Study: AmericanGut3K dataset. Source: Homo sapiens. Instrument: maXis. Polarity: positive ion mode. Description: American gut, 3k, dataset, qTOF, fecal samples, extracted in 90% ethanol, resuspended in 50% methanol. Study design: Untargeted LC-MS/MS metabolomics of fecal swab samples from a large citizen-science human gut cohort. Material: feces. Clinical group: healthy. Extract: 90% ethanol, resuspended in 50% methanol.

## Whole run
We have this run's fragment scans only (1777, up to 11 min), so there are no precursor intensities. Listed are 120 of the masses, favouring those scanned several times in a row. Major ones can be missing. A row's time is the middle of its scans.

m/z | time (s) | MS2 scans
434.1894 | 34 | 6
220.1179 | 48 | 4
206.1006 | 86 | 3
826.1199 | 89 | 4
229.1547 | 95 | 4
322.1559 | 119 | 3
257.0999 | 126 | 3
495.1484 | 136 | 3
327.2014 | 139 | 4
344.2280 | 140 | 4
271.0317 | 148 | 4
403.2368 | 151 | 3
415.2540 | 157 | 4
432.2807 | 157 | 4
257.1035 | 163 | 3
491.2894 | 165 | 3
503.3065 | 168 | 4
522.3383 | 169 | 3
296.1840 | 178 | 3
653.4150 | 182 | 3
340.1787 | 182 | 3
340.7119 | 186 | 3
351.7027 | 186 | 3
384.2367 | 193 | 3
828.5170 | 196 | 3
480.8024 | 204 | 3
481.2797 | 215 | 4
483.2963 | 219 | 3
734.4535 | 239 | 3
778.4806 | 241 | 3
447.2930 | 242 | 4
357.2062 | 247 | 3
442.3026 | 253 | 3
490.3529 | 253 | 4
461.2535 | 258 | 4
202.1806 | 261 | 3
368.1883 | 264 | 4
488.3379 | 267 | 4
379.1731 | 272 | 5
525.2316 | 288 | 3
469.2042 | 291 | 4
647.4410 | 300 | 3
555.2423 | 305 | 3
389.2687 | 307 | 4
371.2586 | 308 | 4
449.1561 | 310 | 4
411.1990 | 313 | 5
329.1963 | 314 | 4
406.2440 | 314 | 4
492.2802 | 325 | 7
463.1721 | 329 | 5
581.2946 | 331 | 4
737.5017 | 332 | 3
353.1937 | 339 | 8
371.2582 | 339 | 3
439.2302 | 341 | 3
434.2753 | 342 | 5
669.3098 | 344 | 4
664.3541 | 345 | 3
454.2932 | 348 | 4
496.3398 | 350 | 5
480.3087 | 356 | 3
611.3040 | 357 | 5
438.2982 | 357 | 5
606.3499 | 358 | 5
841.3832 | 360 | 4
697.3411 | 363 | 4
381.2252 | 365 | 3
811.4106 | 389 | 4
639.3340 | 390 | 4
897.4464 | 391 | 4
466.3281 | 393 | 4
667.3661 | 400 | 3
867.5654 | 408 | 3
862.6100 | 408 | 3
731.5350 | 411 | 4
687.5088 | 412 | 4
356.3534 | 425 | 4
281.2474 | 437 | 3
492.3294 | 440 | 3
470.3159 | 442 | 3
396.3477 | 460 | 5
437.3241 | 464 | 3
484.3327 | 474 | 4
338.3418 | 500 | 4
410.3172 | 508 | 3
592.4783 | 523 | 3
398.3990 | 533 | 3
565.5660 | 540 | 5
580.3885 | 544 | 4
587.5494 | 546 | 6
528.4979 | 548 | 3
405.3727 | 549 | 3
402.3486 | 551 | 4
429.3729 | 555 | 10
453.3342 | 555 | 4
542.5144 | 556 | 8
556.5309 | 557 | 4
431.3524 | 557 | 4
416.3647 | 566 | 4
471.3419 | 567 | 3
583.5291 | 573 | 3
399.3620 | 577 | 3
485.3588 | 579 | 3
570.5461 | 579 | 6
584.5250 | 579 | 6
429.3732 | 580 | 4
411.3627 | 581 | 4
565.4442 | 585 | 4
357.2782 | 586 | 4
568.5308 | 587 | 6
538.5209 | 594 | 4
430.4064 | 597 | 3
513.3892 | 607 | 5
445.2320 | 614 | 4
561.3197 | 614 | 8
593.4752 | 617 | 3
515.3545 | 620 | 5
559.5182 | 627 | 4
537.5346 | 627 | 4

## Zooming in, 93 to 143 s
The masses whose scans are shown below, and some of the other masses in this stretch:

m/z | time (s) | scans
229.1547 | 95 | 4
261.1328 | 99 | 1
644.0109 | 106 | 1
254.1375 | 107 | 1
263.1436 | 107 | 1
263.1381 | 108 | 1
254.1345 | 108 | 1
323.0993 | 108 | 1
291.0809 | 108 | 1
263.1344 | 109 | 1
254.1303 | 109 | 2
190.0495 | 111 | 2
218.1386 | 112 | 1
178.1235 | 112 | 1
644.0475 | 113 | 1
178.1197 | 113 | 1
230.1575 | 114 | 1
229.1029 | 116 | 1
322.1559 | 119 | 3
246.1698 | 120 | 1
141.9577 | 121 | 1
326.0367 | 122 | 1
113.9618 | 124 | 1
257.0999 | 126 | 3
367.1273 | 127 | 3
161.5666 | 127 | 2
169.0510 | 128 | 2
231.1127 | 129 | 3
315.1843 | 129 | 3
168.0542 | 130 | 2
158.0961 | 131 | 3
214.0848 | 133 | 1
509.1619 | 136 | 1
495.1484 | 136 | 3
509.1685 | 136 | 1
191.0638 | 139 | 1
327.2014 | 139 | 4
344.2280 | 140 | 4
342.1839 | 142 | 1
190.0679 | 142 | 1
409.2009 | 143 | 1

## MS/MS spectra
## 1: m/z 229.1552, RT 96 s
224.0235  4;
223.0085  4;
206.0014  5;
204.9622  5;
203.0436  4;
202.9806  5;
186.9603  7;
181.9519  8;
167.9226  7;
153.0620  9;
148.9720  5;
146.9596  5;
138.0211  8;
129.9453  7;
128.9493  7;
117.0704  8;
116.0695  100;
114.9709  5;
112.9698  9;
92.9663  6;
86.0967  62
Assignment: Likely formula C11H20N2O3 ([M+H]+, ion C11H21N2O3+). Estimated probability 0.97.
Ranked candidates for C11H20N2O3 [M+H]+:
H-Ile-Pro-OH, CCC(C)C(N)C(=O)N1CCCC1C(=O)O 0.18
Leucylproline, CC(C)CC(N)C(=O)N1CCCC1C(=O)O 0.08
not listed 0.74
Assigned peaks:
86.0967 = C5H12N+
116.0695 = C5H10NO2+

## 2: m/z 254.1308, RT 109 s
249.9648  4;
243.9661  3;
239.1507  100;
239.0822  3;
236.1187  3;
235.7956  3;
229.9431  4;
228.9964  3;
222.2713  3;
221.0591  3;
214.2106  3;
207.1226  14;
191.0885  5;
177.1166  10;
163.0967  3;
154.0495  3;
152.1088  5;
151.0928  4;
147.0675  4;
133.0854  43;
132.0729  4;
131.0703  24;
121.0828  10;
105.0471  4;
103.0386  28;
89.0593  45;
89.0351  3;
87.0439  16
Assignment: Unknown.

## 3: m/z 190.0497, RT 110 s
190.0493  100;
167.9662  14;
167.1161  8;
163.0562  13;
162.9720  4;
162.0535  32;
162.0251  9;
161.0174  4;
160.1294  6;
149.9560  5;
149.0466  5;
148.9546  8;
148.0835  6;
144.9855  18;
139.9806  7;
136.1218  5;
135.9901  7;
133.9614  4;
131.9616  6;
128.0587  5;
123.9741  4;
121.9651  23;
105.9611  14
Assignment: Likely formula C10H7NO3 ([M+H]+, ion C10H8NO3+).

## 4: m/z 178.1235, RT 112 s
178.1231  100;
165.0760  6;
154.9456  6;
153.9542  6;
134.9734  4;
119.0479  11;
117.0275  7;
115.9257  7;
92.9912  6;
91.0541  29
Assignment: Best ion formula, uncertain: C11H16NO+.

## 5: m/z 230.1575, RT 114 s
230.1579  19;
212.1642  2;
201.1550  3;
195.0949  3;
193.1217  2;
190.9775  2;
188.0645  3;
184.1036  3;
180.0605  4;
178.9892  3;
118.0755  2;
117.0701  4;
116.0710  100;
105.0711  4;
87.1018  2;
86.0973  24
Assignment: Likely formula C11H20N2O3 ([M+H]+, ion C11H21N2O3+). The selected precursor is its M+1 isotope peak. Estimated probability 0.90.

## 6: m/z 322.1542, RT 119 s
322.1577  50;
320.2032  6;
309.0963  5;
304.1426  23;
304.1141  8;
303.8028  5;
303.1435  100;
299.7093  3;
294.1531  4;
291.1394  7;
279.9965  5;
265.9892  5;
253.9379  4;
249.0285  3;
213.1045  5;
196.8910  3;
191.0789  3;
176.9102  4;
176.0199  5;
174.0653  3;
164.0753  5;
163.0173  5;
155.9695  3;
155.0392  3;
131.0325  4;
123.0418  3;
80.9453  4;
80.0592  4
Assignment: Best ion formula, uncertain: C19H20N3O2+. This scan alone may not settle the call.

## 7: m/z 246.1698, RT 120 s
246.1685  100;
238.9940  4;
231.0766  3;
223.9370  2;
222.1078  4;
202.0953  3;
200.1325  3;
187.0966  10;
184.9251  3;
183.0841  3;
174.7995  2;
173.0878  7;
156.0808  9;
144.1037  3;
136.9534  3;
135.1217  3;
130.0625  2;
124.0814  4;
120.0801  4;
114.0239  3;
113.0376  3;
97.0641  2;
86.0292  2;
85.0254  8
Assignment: Composition C12H24NO4+; not identified further. This scan alone may not settle the call.

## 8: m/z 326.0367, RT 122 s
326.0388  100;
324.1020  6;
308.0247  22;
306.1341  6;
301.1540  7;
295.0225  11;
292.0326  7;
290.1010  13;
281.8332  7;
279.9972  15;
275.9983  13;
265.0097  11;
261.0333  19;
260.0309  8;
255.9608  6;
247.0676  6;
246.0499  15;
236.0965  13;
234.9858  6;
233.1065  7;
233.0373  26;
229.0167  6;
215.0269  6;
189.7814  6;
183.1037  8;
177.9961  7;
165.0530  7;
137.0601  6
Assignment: [M+H]+ of C11H11N5O3S2, probably Urothion, CSc1c(C(O)CO)sc2nc3nc(N)[nH]c(=O)c3nc12.

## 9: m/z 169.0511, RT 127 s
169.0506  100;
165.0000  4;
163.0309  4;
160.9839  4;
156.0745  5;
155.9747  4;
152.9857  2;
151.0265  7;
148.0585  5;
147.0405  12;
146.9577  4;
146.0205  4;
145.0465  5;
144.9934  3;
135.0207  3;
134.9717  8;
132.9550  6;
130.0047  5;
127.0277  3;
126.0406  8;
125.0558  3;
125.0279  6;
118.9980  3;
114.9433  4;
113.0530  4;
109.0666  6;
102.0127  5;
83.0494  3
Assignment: Precursor loses C3H2O3 to 83.0494. Low-mass fragments fit 83.0494 C5H7O+.

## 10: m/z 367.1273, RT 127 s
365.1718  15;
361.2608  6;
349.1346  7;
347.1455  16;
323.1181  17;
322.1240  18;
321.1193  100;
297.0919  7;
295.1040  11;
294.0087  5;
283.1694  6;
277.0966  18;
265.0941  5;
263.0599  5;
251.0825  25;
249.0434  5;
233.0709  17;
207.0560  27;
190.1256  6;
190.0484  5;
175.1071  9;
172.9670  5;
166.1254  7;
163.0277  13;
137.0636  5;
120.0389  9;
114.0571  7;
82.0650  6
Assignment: Best ion formula, uncertain: C20H19N2O5+. This scan alone may not settle the call.

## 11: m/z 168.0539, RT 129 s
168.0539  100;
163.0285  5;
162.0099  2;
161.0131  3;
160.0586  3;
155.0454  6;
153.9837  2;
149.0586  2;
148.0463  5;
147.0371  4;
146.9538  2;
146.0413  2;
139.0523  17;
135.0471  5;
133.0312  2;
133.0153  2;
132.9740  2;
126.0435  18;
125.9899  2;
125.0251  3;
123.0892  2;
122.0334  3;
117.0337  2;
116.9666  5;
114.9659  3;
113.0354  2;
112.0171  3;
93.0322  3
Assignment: Precursor loses HF to 148.0463, C2H2O to 126.0435.

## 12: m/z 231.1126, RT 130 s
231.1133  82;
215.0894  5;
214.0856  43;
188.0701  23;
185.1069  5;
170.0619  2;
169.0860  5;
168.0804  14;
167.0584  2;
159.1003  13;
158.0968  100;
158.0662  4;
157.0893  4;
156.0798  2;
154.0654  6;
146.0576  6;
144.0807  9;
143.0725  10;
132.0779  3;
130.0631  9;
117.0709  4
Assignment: [M+H]+ of Tetrahydroharman-3-carboxylic acid (C13H14N2O2); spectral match. CC1NC(C(=O)O)Cc2c1[nH]c1ccccc21.
Assigned peaks:
143.0725 = C10H9N+•
144.0807 = C10H10N+
154.0654 = C11H8N+
158.0968 = C11H12N+
168.0804 = C12H10N+
185.1069 = C12H13N2+
188.0701 = C11H10NO2+
214.0856 = C13H12NO2+
231.1133 = C13H15N2O2+ (precursor)

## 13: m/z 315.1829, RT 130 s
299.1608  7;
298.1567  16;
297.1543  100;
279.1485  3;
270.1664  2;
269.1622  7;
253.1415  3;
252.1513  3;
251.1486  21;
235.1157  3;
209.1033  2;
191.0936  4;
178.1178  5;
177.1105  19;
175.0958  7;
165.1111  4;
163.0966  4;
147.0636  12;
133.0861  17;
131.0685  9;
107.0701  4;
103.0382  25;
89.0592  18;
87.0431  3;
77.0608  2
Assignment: Reads as magnesium adduct ion (MgC15H31O3S+). Estimated probability 0.50.

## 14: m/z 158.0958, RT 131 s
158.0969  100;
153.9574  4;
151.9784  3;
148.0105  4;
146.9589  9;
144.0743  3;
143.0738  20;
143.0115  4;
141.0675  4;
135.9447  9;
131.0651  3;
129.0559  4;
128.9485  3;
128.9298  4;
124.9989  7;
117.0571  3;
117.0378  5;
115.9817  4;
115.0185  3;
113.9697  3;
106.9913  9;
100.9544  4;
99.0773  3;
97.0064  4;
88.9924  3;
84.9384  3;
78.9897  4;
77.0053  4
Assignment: Composition C11H12N+; not identified further. This scan alone may not settle the call.

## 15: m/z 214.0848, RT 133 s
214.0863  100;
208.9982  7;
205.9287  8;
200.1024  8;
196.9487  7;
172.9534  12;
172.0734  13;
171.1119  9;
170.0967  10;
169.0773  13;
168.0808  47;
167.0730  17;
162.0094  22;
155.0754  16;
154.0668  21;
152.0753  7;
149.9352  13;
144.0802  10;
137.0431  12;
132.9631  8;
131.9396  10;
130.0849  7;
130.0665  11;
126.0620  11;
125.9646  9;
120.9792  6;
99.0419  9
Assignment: Appears at about the same time as scan 12, and together they fit one molecule, C13H14N2O2, as [M+H]+ there and [M+H-NH3]+ here. So this ion is probably C13H12NO2+.

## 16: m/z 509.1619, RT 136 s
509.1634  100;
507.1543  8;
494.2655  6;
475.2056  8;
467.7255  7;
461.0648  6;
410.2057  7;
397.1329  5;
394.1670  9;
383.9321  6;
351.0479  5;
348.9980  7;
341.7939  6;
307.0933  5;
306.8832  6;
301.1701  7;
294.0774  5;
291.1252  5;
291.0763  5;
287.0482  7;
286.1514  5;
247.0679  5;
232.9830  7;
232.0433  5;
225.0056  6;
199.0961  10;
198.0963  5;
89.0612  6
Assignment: Best ion formula, uncertain: C22H30NaO12+. This scan alone may not settle the call.

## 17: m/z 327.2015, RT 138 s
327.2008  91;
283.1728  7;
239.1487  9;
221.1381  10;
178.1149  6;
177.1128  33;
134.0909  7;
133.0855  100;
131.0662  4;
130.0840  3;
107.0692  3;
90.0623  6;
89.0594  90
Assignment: Composition C14H31O8+; not identified further. Estimated probability 1.00. Likely class: Organooxygen compounds.
Assigned peaks:
89.0594 = C4H9O2+
133.0855 = C6H13O3+
177.1128 = C8H17O4+
221.1381 = C10H21O5+
239.1487 = C10H23O6+
283.1728 = C12H27O7+
327.2008 = C14H31O8+ (precursor)

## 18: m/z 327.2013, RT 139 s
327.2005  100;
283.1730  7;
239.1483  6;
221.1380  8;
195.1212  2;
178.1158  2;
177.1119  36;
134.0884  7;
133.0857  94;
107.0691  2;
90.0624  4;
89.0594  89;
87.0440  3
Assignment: Composition C14H31O8+; not identified further. Estimated probability 1.00.
Assigned peaks:
89.0594 = C4H9O2+
133.0857 = C6H13O3+
177.1119 = C8H17O4+
221.1380 = C10H21O5+
239.1483 = C10H23O6+
283.1730 = C12H27O7+
327.2005 = C14H31O8+ (precursor)

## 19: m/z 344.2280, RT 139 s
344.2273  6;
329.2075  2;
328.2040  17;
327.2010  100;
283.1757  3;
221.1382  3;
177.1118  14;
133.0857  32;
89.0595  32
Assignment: C14H30O8, seen as [M+NH4]+; assigned to heptaethylene glycol, OCCOCCOCCOCCOCCOCCOCCO. Estimated probability 0.97.
Ranked candidates for C14H30O8 [M+NH4]+:
heptaethylene glycol, OCCOCCOCCOCCOCCOCCOCCO 0.97
not listed 0.03
Assigned peaks:
89.0595 = C4H9O2+ (piece *CCOCCO)
133.0857 = C6H13O3+ (piece *CCOCCOCCO)
177.1118 = C8H17O4+ (piece *CCOCCOCCOCCO)
327.2010 = C14H31O8+
344.2273 = C14H34NO8+ (precursor)

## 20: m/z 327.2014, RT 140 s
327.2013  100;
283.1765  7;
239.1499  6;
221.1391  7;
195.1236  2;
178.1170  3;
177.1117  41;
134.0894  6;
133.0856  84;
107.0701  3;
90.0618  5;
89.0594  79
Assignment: Appears at about the same time as scan 19, and together they fit one molecule, C14H30O8, as [M+NH4]+ there and [M+H]+ here. That would make the ion C14H31O8+.
Assigned peaks:
89.0594 = C4H9O2+
133.0856 = C6H13O3+
177.1117 = C8H17O4+
221.1391 = C10H21O5+
239.1499 = C10H23O6+
327.2013 = C14H31O8+ (precursor)

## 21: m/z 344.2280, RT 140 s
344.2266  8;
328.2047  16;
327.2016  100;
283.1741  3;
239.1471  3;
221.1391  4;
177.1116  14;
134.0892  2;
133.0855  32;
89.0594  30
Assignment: C14H30O8, seen as [M+NH4]+; assigned to heptaethylene glycol, OCCOCCOCCOCCOCCOCCOCCO. Estimated probability 0.97.
Ranked candidates for C14H30O8 [M+NH4]+:
heptaethylene glycol, OCCOCCOCCOCCOCCOCCOCCO 0.97
not listed 0.03
Assigned peaks:
89.0594 = C4H9O2+ (piece *CCOCCO)
133.0855 = C6H13O3+ (piece *CCOCCOCCO)
177.1116 = C8H17O4+ (piece *CCOCCOCCOCCO)
327.2016 = C14H31O8+
344.2266 = C14H34NO8+ (precursor)

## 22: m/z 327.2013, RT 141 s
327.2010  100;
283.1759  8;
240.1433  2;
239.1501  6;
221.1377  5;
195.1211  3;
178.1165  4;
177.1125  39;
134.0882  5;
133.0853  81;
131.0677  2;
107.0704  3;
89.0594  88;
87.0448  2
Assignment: Comes out with scan 19, and the two masses fit one molecule, C14H30O8, as [M+NH4]+ there and [M+H]+ here. The ion is then C14H31O8+.
Assigned peaks:
89.0594 = C4H9O2+
133.0853 = C6H13O3+
177.1125 = C8H17O4+
221.1377 = C10H21O5+
283.1759 = C12H27O7+
327.2010 = C14H31O8+ (precursor)

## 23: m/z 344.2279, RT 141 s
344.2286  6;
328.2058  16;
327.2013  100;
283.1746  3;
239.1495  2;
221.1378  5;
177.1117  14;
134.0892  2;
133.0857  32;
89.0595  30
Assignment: C14H30O8, seen as [M+NH4]+; assigned to heptaethylene glycol, OCCOCCOCCOCCOCCOCCOCCO. Estimated probability 0.97.
Ranked candidates for C14H30O8 [M+NH4]+:
heptaethylene glycol, OCCOCCOCCOCCOCCOCCOCCO 0.97
not listed 0.03
Assigned peaks:
89.0595 = C4H9O2+ (piece *CCOCCO)
133.0857 = C6H13O3+ (piece *CCOCCOCCO)
177.1117 = C8H17O4+ (piece *CCOCCOCCOCCO)
327.2013 = C14H31O8+
344.2286 = C14H34NO8+ (precursor)

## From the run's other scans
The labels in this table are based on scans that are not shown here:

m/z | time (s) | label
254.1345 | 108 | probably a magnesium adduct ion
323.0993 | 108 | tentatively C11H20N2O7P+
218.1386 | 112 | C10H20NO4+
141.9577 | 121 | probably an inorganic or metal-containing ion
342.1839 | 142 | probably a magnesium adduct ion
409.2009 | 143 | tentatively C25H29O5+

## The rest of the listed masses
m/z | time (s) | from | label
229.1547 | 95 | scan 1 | probably C11H20N2O3 [M+H]+
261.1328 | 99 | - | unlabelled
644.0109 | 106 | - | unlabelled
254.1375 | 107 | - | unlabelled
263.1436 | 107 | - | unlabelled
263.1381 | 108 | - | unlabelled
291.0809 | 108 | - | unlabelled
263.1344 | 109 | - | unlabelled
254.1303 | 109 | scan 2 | unlabelled
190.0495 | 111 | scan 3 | probably C10H7NO3 [M+H]+
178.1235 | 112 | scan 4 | tentatively C11H16NO+
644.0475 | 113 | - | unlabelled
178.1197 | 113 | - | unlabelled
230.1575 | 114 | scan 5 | perhaps an isotope peak of C11H21N2O3+
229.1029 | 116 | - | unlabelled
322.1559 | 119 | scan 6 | tentatively C19H20N3O2+
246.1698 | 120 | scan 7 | probably C12H24NO4+
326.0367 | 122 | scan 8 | likely Urothion, C11H11N5O3S2 [M+H]+
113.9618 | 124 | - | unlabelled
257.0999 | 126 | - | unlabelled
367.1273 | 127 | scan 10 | tentatively C20H19N2O5+
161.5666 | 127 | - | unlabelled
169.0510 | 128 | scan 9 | unlabelled
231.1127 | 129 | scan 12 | putatively Tetrahydroharman-3-carboxylic acid, C13H14N2O2 [M+H]+
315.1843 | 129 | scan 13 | probably a magnesium adduct ion
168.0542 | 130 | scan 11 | unlabelled
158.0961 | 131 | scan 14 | probably C11H12N+
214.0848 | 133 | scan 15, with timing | probably [M+H-NH3]+ of the molecule that gives 231.1127 (putatively Tetrahydroharman-3-carboxylic acid)
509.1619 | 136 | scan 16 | tentatively C22H30NaO12+
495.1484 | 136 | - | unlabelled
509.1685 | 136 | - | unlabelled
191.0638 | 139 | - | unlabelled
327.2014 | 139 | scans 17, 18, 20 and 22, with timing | probably [M+H]+ of the molecule that gives 344.2280 (heptaethylene glycol), usually a lab contaminant
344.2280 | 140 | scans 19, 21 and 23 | heptaethylene glycol, C14H30O8 [M+NH4]+, usually a lab contaminant
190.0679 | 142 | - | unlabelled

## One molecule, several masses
- At 129 s, 2 masses probably come from one molecule, putatively Tetrahydroharman-3-carboxylic acid (C13H14N2O2): 231.1127 [M+H]+ and 214.0848 [M+H-NH3]+.
- At 140 s, 2 masses probably come from one molecule, heptaethylene glycol (C14H30O8), usually a lab contaminant: 344.2280 [M+NH4]+ and 327.2014 [M+H]+.